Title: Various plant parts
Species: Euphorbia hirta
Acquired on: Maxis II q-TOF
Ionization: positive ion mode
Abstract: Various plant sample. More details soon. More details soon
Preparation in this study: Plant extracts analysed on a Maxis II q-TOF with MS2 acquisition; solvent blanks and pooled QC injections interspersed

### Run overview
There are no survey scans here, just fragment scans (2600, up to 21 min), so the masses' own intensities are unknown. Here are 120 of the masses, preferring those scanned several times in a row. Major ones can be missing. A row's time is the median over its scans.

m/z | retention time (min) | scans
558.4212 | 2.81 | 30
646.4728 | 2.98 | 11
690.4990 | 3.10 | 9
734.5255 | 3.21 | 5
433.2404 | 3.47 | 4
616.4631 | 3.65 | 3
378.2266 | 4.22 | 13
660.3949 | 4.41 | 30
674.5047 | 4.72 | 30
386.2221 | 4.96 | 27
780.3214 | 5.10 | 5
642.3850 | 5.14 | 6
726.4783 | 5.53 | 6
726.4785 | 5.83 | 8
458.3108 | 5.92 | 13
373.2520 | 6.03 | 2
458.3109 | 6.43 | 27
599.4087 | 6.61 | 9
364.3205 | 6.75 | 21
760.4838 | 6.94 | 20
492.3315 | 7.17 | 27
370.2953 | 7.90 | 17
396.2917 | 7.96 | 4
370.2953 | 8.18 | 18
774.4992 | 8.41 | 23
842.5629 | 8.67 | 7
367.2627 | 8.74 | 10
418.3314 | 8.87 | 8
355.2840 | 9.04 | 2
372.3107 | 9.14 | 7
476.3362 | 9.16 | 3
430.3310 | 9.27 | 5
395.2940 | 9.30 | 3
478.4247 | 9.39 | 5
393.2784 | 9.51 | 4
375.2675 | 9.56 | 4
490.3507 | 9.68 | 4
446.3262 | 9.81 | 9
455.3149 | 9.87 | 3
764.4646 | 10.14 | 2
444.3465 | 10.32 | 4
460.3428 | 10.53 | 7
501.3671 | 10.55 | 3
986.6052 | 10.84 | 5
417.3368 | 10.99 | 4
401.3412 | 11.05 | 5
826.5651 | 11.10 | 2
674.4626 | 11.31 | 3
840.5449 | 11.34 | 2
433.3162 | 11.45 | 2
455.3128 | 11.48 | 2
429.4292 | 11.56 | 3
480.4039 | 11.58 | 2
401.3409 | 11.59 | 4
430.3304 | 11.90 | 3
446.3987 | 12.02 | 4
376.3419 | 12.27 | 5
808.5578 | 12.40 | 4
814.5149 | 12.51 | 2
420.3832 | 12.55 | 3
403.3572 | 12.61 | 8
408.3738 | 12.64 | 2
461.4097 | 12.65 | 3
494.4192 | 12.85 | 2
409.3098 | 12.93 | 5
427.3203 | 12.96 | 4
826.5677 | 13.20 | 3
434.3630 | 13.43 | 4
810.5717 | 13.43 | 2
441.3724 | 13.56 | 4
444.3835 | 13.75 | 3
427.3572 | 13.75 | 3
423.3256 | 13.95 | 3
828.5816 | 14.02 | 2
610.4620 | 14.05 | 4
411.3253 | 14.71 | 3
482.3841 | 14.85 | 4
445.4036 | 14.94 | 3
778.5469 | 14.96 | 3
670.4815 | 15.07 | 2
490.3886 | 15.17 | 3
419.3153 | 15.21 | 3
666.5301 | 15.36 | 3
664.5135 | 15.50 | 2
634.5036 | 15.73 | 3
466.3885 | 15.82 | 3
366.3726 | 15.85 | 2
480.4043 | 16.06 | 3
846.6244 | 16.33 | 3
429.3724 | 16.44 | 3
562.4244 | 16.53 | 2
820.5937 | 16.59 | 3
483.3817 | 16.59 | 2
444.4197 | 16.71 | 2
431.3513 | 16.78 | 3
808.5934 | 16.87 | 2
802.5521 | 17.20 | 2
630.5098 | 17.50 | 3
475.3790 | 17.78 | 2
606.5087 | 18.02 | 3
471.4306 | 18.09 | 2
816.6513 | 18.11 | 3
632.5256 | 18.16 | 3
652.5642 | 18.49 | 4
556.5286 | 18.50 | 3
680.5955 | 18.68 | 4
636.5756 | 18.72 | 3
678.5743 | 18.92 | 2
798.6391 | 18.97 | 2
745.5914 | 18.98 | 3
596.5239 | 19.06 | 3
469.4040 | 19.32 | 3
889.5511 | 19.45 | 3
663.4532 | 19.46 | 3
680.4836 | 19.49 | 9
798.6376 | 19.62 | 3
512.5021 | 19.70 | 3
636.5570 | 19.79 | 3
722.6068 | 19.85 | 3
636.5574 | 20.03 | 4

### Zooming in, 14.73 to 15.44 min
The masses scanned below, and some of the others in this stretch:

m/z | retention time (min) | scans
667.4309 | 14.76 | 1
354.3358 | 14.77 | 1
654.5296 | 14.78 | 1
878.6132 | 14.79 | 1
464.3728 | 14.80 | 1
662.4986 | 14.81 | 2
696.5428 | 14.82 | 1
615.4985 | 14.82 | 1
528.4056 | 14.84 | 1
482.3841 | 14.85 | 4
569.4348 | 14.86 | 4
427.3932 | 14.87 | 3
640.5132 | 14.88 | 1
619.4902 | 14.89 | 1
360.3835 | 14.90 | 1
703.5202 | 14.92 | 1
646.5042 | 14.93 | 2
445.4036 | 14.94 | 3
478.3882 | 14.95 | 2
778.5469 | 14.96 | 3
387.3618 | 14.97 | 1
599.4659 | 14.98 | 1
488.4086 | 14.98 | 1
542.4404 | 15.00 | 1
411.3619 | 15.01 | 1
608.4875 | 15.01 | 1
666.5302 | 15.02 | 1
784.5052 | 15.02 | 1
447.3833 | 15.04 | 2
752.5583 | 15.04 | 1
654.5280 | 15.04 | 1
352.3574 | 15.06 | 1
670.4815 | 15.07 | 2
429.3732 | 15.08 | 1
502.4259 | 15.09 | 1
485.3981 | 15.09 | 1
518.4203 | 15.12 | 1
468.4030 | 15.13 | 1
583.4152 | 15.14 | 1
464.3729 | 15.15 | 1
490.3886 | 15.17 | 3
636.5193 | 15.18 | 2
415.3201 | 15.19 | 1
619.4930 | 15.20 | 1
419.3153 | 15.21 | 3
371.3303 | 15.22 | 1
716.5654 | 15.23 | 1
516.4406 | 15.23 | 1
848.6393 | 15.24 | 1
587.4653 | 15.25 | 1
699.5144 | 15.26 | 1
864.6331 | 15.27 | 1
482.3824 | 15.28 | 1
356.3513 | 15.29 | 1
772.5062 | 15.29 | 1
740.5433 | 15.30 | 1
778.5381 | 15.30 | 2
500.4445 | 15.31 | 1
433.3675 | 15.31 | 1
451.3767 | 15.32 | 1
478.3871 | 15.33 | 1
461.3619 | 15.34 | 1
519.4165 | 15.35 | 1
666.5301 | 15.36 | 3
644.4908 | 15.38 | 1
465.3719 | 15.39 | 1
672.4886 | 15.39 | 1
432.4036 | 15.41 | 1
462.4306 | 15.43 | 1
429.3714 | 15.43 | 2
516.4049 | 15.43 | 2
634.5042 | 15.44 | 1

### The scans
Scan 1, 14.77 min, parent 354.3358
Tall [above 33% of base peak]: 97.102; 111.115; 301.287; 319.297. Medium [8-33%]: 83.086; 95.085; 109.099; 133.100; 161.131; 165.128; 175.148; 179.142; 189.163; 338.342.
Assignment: Precursor loses H2O + NH3 to 319.297. Fragments with one fitting formula: 97.102 C7H13+, 95.085 C7H11+, 83.086 C6H11+.

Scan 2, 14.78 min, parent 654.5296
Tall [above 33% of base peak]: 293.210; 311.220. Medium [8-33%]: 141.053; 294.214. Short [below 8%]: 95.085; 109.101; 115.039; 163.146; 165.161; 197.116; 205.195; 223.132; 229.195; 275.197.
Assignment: Fragments with one fitting formula: 115.039 C5H7O3+, 109.101 C8H13+, 95.085 C7H11+.

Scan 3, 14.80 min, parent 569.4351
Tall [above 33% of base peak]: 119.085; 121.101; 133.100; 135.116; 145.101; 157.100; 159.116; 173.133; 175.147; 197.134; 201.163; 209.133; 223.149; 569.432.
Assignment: Tentatively Zeaxanthin, CC(C=CC=C(C)C=CC1=C(C)CC(O)CC1(C)C)=CC=CC=C(C)C=CC=C(C)C=CC1=C(C)CC(O)CC1(C)C or a related isomer (C40H56O2, [M+H]+). Likely class: Prenol lipids.
Possible structures for C40H56O2 [M+H]+ (probability):
- 0.49 Zeaxanthin, CC(C=CC=C(C)C=CC1=C(C)CC(O)CC1(C)C)=CC=CC=C(C)C=CC=C(C)C=CC1=C(C)CC(O)CC1(C)C
- 0.51 none of these
Assigned peaks:
- m/z 569.432 precursor
- m/z 209.133 C16H17+
- m/z 201.163 C15H21+
- m/z 159.116 C12H15+
- m/z 145.101 C11H13+
- m/z 119.085 C9H11+

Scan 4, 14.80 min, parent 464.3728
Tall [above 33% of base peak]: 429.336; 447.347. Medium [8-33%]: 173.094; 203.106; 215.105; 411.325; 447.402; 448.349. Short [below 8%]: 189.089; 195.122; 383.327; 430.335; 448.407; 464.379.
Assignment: C28H50NO4+; most likely C28H46O4 as [M+NH4]+. No structure assigned.
Possible structures for C28H46O4 [M+NH4]+ (probability):
- 0.18 Cc1c(O)cc2c(c1C(=O)O)OC(C)(CCCC(C)CCCC(C)CCCC(C)C)CC2
- 0.05 Stoloniferone N, CC(C)C(C)CCC(C)C1CCC2C3CC4OC45CC(O)CC(=O)C5(C)C3C(O)CC12C
- 0.77 none of these
Assigned peaks:
- m/z 447.347 C28H47O4+ loss of NH3
- m/z 429.336 C28H45O3+ loss of H2O + NH3
- m/z 411.325 C28H43O2+ loss of 2 H2O + NH3
- m/z 203.106 C13H15O2+

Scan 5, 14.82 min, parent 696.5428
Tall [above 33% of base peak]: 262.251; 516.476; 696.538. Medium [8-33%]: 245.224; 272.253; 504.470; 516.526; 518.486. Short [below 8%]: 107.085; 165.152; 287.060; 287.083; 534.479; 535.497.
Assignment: Ion formula C40H74NO8+; adduct and structure open.

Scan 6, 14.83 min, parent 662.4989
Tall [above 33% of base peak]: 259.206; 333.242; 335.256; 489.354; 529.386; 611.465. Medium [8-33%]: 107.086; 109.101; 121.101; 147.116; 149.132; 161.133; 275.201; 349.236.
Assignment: Best ion formula, uncertain: C39H68NO7+.
Assigned peaks:
- m/z 529.386 C33H53O5+
- m/z 349.236 C21H33O4+
- m/z 335.256 C21H35O3+
- m/z 333.242 C21H33O3+
- m/z 275.201 C18H27O2+
- m/z 259.206 C18H27O+
- m/z 147.116 C11H15+
- m/z 109.101 C8H13+
- m/z 107.086 C8H11+

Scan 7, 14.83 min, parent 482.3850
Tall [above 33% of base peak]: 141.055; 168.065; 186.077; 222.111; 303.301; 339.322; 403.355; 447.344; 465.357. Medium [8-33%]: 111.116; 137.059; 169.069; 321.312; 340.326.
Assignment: Ion formula C28H52NO5+; adduct and structure open. This scan alone may not settle the call.
Assigned peaks:
- m/z 465.357 C28H49O5+ loss of NH3
- m/z 403.355 C27H47O2+ loss of CH5NO3
- m/z 186.077 C8H12NO4+
- m/z 168.065 C8H10NO3+
- m/z 141.055 C7H9O3+
- m/z 137.059 C8H9O2+
- m/z 111.116 C8H15+

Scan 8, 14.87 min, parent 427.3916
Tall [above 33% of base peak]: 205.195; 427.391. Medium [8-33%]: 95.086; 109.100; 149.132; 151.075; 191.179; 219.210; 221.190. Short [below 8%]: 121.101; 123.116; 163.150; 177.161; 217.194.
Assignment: C30H51O+; most likely C30H50O as [M+H]+. No structure assigned.
Assigned peaks:
- m/z 427.391 precursor
- m/z 221.190 C15H25O+
- m/z 219.210 C16H27+
- m/z 217.194 C16H25+
- m/z 205.195 C15H25+
- m/z 191.179 C14H23+
- m/z 109.100 C8H13+
- m/z 95.086 C7H11+

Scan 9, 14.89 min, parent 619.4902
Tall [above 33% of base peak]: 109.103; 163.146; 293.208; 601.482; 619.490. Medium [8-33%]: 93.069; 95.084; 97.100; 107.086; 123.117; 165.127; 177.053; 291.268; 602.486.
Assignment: Fragments with one fitting formula: 165.127 C11H17O+, 97.100 C7H13+.

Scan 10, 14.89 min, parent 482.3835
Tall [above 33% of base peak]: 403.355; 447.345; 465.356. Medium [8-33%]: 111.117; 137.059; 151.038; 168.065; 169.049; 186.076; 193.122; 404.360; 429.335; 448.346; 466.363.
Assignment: C28H52NO5+; most likely C28H48O5 as [M+NH4]+. No structure assigned.
Assigned peaks:
- m/z 465.356 C28H49O5+ loss of NH3
- m/z 447.345 C28H47O4+ loss of H2O + NH3
- m/z 429.335 C28H45O3+ loss of 2 H2O + NH3
- m/z 403.355 C27H47O2+ loss of CH5NO3
- m/z 193.122 C12H17O2+
- m/z 186.076 C8H12NO4+
- m/z 169.049 C8H9O4+
- m/z 168.065 C8H10NO3+
- m/z 137.059 C8H9O2+
- m/z 111.117 C8H15+

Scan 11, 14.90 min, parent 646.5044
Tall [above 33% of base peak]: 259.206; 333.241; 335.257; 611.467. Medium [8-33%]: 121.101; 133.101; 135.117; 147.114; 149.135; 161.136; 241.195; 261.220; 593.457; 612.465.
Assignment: Best ion formula, uncertain: C39H68NO6+.
Assigned peaks:
- m/z 611.467 C39H63O5+ loss of H2O + NH3
- m/z 593.457 C39H61O4+ loss of 2 H2O + NH3
- m/z 335.257 C21H35O3+
- m/z 333.241 C21H33O3+
- m/z 261.220 C18H29O+
- m/z 259.206 C18H27O+
- m/z 241.195 C18H25+

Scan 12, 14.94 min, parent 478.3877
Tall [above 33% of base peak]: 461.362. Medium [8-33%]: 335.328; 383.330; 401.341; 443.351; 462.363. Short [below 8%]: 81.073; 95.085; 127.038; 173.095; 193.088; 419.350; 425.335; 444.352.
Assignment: C29H52NO4+; most likely C29H48O4 as [M+NH4]+. No structure assigned.
Assigned peaks:
- m/z 461.362 C29H49O4+ loss of NH3
- m/z 443.351 C29H47O3+ loss of H2O + NH3
- m/z 401.341 C27H45O2+ loss of C2H7NO2
- m/z 383.330 C27H43O+
- m/z 173.095 C12H13O+

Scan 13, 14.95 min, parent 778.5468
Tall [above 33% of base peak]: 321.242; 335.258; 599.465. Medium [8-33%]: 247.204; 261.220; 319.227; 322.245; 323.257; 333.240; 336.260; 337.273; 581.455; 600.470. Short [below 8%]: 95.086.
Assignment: Lipid: MGDG 17:3_18:3 (C44H72O10, [M+NH4]+).
Assigned peaks:
- m/z 599.465 C38H63O5+
- m/z 581.455 C38H61O4+
- m/z 337.273 C21H37O3+
- m/z 335.258 C21H35O3+
- m/z 323.257 C20H35O3+
- m/z 321.242 C20H33O3+
- m/z 319.227 C20H31O3+
- m/z 261.220 C18H29O+
- m/z 247.204 C17H27O+
- m/z 95.086 C7H11+

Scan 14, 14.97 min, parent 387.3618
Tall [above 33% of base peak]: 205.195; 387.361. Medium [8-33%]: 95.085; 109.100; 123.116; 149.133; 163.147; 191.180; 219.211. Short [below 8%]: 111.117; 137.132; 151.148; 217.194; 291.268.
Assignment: Fragments with one fitting formula: 163.147 C12H19+, 151.148 C11H19+, 137.132 C10H17+, 111.117 C8H15+, 95.085 C7H11+.

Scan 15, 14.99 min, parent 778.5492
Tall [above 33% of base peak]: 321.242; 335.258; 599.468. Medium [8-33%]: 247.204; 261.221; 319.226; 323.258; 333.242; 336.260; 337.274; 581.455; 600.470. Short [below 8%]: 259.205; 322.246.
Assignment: Formula only (level 4): ion C44H76NO10+; adduct uncertain.
Assigned peaks:
- m/z 581.455 C38H61O4+
- m/z 337.274 C21H37O3+
- m/z 335.258 C21H35O3+
- m/z 333.242 C21H33O3+
- m/z 323.258 C20H35O3+
- m/z 321.242 C20H33O3+
- m/z 319.226 C20H31O3+
- m/z 261.221 C18H29O+
- m/z 259.205 C18H27O+
- m/z 247.204 C17H27O+

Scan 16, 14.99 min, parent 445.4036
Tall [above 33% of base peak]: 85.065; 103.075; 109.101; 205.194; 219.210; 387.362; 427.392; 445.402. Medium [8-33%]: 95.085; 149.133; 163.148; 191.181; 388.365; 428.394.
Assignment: Ion formula C30H53O2+; adduct and structure open.
Assigned peaks:
- m/z 445.402 precursor
- m/z 427.392 C30H51O+ loss of H2O
- m/z 387.362 C27H47O+ loss of C3H6O
- m/z 219.210 C16H27+
- m/z 205.194 C15H25+
- m/z 163.148 C12H19+
- m/z 109.101 C8H13+
- m/z 103.075 C5H11O2+
- m/z 95.085 C7H11+
- m/z 85.065 C5H9O+

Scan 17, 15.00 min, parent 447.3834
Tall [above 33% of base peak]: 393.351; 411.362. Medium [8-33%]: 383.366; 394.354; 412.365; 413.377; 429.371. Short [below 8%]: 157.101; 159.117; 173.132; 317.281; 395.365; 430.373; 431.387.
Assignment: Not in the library, but it fragments like cholestan-6-oxo-3,5-diol (LMST01010126) (CC(C)CCCC(C)C1CCC2C3CC(=O)C4(O)CC(O)CCC4(C)C3CCC12C) offset by +28.0313 = +C2H4. Ion C29H51O3+, neutral C29H50O3. The scaffold is a hypothesis.
Assigned peaks:
- m/z 429.371 C29H49O2+ loss of H2O
- m/z 411.362 C29H47O+ loss of 2 H2O
- m/z 393.351 C29H45+ loss of 3 H2O
- m/z 383.366 C28H47+ loss of CH2O2 + H2O
- m/z 173.132 C13H17+
- m/z 159.117 C12H15+
- m/z 157.101 C12H13+

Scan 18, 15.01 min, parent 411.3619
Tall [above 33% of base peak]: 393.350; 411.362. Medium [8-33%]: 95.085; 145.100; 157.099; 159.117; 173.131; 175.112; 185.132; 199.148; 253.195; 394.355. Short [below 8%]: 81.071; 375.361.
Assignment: Ion formula C29H47O+; adduct and structure open. Likely class: Steroids and steroid derivatives.
Assigned peaks:
- m/z 411.362 precursor
- m/z 393.350 C29H45+ loss of H2O
- m/z 253.195 C19H25+
- m/z 199.148 C15H19+
- m/z 185.132 C14H17+
- m/z 175.112 C12H15O+
- m/z 159.117 C12H15+
- m/z 95.085 C7H11+

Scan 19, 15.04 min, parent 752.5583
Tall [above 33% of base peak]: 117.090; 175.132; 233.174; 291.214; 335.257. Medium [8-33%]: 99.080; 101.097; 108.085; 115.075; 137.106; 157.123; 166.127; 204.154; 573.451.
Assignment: Best ion formula, uncertain: C43H79NO7P+.
Assigned peaks:
- m/z 335.257 C21H35O3+
- m/z 233.174 C12H25O4+
- m/z 175.132 C9H19O3+
- m/z 157.123 C9H17O2+
- m/z 117.090 C6H13O2+
- m/z 115.075 C6H11O2+
- m/z 101.097 C6H13O+
- m/z 99.080 C6H11O+

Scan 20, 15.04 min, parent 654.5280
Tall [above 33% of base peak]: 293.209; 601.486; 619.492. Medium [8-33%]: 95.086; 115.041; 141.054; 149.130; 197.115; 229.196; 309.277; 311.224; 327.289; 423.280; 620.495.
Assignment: Precursor loses H2O + NH3 to 619.492. Fragments with one fitting formula: 95.086 C7H11+.

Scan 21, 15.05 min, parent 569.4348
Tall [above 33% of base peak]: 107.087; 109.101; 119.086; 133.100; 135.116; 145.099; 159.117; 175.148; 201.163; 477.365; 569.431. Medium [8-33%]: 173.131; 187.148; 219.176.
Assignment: Tentatively Zeaxanthin, CC(C=CC=C(C)C=CC1=C(C)CC(O)CC1(C)C)=CC=CC=C(C)C=CC=C(C)C=CC1=C(C)CC(O)CC1(C)C or a related isomer (C40H56O2, [M+H]+). Likely class: Prenol lipids.
Possible structures for C40H56O2 [M+H]+ (probability):
- 0.48 Zeaxanthin, CC(C=CC=C(C)C=CC1=C(C)CC(O)CC1(C)C)=CC=CC=C(C)C=CC=C(C)C=CC1=C(C)CC(O)CC1(C)C
- 0.52 none of these
Assigned peaks:
- m/z 569.431 precursor
- m/z 201.163 C15H21+
- m/z 187.148 C14H19+
- m/z 175.148 C13H19+
- m/z 173.131 C13H17+
- m/z 159.117 C12H15+
- m/z 119.086 C9H11+
- m/z 109.101 C8H13+

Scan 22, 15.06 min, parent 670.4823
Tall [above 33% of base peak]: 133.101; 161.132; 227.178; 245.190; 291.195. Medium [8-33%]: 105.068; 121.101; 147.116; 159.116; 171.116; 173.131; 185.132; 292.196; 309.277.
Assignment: Ranked ion formulas (unconfirmed): C44H64NO4+ 0.50; C37H69NO7P+ 0.09. Fragments with one fitting formula: 173.131 C13H17+, 171.116 C13H15+, 159.116 C12H15+, 147.116 C11H15+.

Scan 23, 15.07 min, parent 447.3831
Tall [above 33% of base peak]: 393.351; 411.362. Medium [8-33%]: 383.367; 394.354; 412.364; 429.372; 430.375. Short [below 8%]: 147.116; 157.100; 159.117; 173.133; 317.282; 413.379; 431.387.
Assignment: C29H51O3+; most likely C29H50O3 as [M+H]+. No structure assigned. Likely class: Steroids and steroid derivatives.
Assigned peaks:
- m/z 429.372 C29H49O2+ loss of H2O
- m/z 411.362 C29H47O+ loss of 2 H2O
- m/z 393.351 C29H45+ loss of 3 H2O
- m/z 383.367 C28H47+ loss of CH2O2 + H2O
- m/z 317.282 C22H37O+
- m/z 173.133 C13H17+

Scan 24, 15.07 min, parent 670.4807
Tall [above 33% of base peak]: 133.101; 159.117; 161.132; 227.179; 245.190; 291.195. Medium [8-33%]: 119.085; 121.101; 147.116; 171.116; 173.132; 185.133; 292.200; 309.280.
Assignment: Fragments with one fitting formula: 173.132 C13H17+, 159.117 C12H15+, 119.085 C9H11+.

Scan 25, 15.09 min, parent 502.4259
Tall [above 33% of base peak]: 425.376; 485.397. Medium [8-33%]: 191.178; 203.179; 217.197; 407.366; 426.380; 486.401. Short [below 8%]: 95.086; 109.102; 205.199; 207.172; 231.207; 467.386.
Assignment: C32H56NO3+; most likely C32H52O3 as [M+NH4]+. No structure assigned.
Assigned peaks:
- m/z 485.397 C32H53O3+ loss of NH3
- m/z 467.386 C32H51O2+ loss of H2O + NH3
- m/z 425.376 C30H49O+ loss of C2H7NO2
- m/z 407.366 C30H47+
- m/z 203.179 C15H23+
- m/z 191.178 C14H23+
- m/z 95.086 C7H11+

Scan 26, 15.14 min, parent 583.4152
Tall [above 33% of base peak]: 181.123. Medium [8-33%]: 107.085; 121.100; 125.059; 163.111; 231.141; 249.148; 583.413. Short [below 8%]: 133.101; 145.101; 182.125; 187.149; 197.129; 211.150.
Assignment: Fragments with one fitting formula: 145.101 C11H13+, 125.059 C7H9O2+.

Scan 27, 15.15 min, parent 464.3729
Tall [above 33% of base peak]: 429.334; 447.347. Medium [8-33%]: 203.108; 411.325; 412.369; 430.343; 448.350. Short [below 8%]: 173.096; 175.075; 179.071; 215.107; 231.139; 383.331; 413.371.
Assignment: Ion formula C28H50NO4+; adduct and structure open.
Assigned peaks:
- m/z 447.347 C28H47O4+ loss of NH3
- m/z 429.334 C28H45O3+ loss of H2O + NH3
- m/z 411.325 C28H43O2+ loss of 2 H2O + NH3
- m/z 383.331 C27H43O+
- m/z 215.107 C14H15O2+
- m/z 179.071 C10H11O3+
- m/z 173.096 C12H13O+

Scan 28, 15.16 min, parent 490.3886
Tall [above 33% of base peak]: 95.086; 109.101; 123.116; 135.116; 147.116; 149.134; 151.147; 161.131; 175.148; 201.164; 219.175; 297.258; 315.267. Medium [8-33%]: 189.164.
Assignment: C30H52NO4+; most likely C30H48O4 as [M+NH4]+. No structure assigned.
Assigned peaks:
- m/z 315.267 C22H35O+
- m/z 189.164 C14H21+
- m/z 175.148 C13H19+
- m/z 151.147 C11H19+
- m/z 147.116 C11H15+
- m/z 109.101 C8H13+
- m/z 95.086 C7H11+

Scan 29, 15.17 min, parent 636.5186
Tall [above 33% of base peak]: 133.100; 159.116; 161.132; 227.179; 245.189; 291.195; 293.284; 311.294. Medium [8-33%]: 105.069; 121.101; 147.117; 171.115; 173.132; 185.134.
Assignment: C38H70NO6+; most likely C38H66O6 as [M+NH4]+. No structure assigned.
Assigned peaks:
- m/z 311.294 C20H39O2+
- m/z 293.284 C20H37O+
- m/z 291.195 C18H27O3+
- m/z 245.189 C17H25O+
- m/z 227.179 C17H23+
- m/z 173.132 C13H17+
- m/z 171.115 C13H15+
- m/z 159.116 C12H15+
- m/z 147.117 C11H15+
- m/z 105.069 C8H9+

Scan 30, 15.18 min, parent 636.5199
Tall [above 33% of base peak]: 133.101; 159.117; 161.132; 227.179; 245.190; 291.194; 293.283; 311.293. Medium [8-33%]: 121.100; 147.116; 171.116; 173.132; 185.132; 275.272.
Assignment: C38H70NO6+; most likely C38H66O6 as [M+NH4]+. No structure assigned.
Assigned peaks:
- m/z 311.293 C20H39O2+
- m/z 293.283 C20H37O+
- m/z 291.194 C18H27O3+
- m/z 275.272 C20H35+
- m/z 245.190 C17H25O+
- m/z 227.179 C17H23+
- m/z 185.132 C14H17+
- m/z 173.132 C13H17+
- m/z 171.116 C13H15+
- m/z 159.117 C12H15+
- m/z 147.116 C11H15+

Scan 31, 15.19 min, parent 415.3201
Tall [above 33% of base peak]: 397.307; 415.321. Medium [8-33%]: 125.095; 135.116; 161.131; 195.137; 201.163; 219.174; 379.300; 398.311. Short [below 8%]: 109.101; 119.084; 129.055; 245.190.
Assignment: Ion formula C27H43O3+; adduct and structure open.
Assigned peaks:
- m/z 415.321 precursor
- m/z 379.300 C27H39O+ loss of 2 H2O
- m/z 245.190 C17H25O+
- m/z 219.174 C15H23O+
- m/z 201.163 C15H21+
- m/z 195.137 C12H19O2+
- m/z 129.055 C6H9O3+
- m/z 125.095 C8H13O+
- m/z 119.084 C9H11+
- m/z 109.101 C8H13+

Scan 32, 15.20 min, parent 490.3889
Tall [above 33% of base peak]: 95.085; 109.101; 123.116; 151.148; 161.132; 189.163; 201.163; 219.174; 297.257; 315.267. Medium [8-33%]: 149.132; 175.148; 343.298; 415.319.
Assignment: C30H52NO4+; most likely C30H48O4 as [M+NH4]+. No structure assigned.
Assigned peaks:
- m/z 415.319 C27H43O3+ loss of C3H9NO
- m/z 343.298 C24H39O+
- m/z 315.267 C22H35O+
- m/z 297.257 C22H33+
- m/z 219.174 C15H23O+
- m/z 201.163 C15H21+
- m/z 189.163 C14H21+
- m/z 175.148 C13H19+
- m/z 151.148 C11H19+
- m/z 109.101 C8H13+
- m/z 95.085 C7H11+

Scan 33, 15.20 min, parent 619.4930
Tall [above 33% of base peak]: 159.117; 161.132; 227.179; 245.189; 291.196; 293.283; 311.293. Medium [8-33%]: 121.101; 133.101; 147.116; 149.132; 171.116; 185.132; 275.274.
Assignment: Elutes with scan 29, and the two masses fit one molecule, C38H66O6, as [M+NH4]+ there and [M+H]+ here. The ion is then C38H67O6+.
Assigned peaks:
- m/z 311.293 C20H39O2+
- m/z 293.283 C20H37O+
- m/z 291.196 C18H27O3+
- m/z 275.274 C20H35+
- m/z 245.189 C17H25O+
- m/z 227.179 C17H23+
- m/z 185.132 C14H17+
- m/z 171.116 C13H15+
- m/z 159.117 C12H15+
- m/z 147.116 C11H15+

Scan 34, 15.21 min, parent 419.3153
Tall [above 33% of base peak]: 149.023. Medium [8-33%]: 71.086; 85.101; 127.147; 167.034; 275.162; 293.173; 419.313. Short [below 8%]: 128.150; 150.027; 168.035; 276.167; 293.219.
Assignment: Tentatively Diisononyl phthalate, CC(C)CCCCCCOC(=O)c1ccccc1C(=O)OCCCCCCC(C)C or a related isomer (C26H42O4, [M+H]+).
Assigned peaks:
- m/z 419.313 precursor
- m/z 293.173 C17H25O4+
- m/z 275.162 C17H23O3+
- m/z 167.034 C8H7O4+
- m/z 149.023 C8H5O3+
- m/z 127.147 C9H19+
- m/z 85.101 C6H13+

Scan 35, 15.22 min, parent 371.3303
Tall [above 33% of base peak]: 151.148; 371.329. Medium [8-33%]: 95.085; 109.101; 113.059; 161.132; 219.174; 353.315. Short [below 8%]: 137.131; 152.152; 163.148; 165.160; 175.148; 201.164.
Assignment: Ion formula C26H43O+; adduct and structure open.
Assigned peaks:
- m/z 371.329 precursor
- m/z 219.174 C15H23O+
- m/z 201.164 C15H21+
- m/z 175.148 C13H19+
- m/z 163.148 C12H19+
- m/z 151.148 C11H19+
- m/z 137.131 C10H17+
- m/z 109.101 C8H13+
- m/z 95.085 C7H11+

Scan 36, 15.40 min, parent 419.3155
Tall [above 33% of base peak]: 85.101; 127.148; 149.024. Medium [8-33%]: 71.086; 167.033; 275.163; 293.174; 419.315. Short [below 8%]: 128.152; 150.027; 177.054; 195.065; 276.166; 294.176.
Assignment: Tentatively Diisononyl phthalate, CC(C)CCCCCCOC(=O)c1ccccc1C(=O)OCCCCCCC(C)C or a related isomer (C26H42O4, [M+H]+). Likely class: Benzene and substituted derivatives.
Assigned peaks:
- m/z 419.315 precursor
- m/z 293.174 C17H25O4+
- m/z 275.163 C17H23O3+
- m/z 167.033 C8H7O4+
- m/z 149.024 C8H5O3+
- m/z 127.148 C9H19+
- m/z 85.101 C6H13+
- m/z 71.086 C5H11+

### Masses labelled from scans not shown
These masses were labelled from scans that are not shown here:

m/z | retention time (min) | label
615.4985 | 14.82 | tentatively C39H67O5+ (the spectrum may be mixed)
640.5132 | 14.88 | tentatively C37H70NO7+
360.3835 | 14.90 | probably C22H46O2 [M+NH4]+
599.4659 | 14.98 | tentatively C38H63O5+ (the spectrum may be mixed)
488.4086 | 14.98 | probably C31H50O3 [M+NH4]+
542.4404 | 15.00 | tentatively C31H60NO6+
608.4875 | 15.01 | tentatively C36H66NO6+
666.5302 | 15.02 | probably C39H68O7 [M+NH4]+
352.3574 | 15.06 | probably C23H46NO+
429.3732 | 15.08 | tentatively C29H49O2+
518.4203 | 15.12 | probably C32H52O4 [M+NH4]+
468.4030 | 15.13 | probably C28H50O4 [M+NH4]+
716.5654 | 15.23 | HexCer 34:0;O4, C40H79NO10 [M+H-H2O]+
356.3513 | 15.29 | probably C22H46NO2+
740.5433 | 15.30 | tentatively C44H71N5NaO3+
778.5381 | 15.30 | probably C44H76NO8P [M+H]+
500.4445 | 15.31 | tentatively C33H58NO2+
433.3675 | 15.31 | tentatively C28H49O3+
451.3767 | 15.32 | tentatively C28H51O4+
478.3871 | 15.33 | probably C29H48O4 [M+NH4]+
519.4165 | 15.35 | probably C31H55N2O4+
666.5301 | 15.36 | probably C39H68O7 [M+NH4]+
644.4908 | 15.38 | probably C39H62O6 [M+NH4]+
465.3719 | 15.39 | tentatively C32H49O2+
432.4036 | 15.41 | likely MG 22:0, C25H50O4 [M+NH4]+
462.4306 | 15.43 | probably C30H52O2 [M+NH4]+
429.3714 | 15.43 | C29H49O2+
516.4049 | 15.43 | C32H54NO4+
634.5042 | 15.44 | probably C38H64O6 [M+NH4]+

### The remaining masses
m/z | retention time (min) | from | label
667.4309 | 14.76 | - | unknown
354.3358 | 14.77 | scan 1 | unknown
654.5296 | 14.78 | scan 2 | unknown
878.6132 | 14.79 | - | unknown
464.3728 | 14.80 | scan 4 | probably C28H46O4 [M+NH4]+
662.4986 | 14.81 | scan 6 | tentatively C39H68NO7+
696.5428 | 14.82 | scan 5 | probably C40H74NO8+
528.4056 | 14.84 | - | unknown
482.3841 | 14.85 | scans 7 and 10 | probably C28H48O5 [M+NH4]+
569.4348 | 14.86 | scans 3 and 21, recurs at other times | tentatively Zeaxanthin or an isomer, C40H56O2 [M+H]+ (perhaps background, or a peak's tail)
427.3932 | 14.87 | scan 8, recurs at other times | probably C30H50O [M+H]+ (perhaps background, or a peak's tail)
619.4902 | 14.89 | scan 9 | unknown
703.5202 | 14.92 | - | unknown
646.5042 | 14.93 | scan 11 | tentatively C39H68NO6+
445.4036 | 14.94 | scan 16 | C30H53O2+
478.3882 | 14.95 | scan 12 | probably C29H48O4 [M+NH4]+
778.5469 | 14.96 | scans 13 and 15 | MGDG 17:3_18:3, C44H72O10 [M+NH4]+
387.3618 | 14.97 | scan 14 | unknown
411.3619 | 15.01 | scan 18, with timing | probably [M+H-2H2O]+ of the molecule that gives 447.3833 (C29H50O3)
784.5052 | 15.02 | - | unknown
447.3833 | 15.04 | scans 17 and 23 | probably C29H50O3 [M+H]+
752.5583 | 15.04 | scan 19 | tentatively C43H79NO7P+
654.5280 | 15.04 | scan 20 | unknown
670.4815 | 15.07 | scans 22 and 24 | unknown
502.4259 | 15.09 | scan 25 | probably C32H52O3 [M+NH4]+
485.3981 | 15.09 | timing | probably [M+H]+ of the molecule that gives 502.4259 (C32H52O3)
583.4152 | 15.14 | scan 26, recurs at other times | unknown (perhaps background, or a peak's tail)
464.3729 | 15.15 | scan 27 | C28H50NO4+
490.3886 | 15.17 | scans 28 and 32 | probably C30H48O4 [M+NH4]+
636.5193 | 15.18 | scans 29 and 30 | probably C38H66O6 [M+NH4]+
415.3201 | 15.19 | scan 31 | C27H43O3+
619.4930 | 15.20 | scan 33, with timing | probably [M+H]+ of the molecule that gives 636.5193 (C38H66O6)
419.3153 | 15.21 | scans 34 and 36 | tentatively Diisononyl phthalate or an isomer, C26H42O4 [M+H]+, usually a lab contaminant
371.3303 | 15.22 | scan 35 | C26H43O+
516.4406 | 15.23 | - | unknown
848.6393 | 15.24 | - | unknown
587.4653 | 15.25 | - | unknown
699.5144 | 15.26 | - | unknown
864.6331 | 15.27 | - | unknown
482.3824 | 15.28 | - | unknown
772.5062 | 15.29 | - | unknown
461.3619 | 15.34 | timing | probably [M+H]+ of the molecule that gives 478.3871 (C29H48O4)
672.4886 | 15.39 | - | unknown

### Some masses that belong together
- At 15.04 min, 2 masses probably come from one molecule, C29H50O3: 447.3833 [M+H]+ and 411.3619 [M+H-2H2O]+.
- At 15.09 min, 2 masses probably come from one molecule, C32H52O3: 502.4259 [M+NH4]+ and 485.3981 [M+H]+.
- At 15.18 min, 2 masses probably come from one molecule, C38H66O6: 636.5193 [M+NH4]+ and 619.4930 [M+H]+.
- At 15.33 min, 2 masses probably come from one molecule, C29H48O4: 478.3871 [M+NH4]+ and 461.3619 [M+H]+.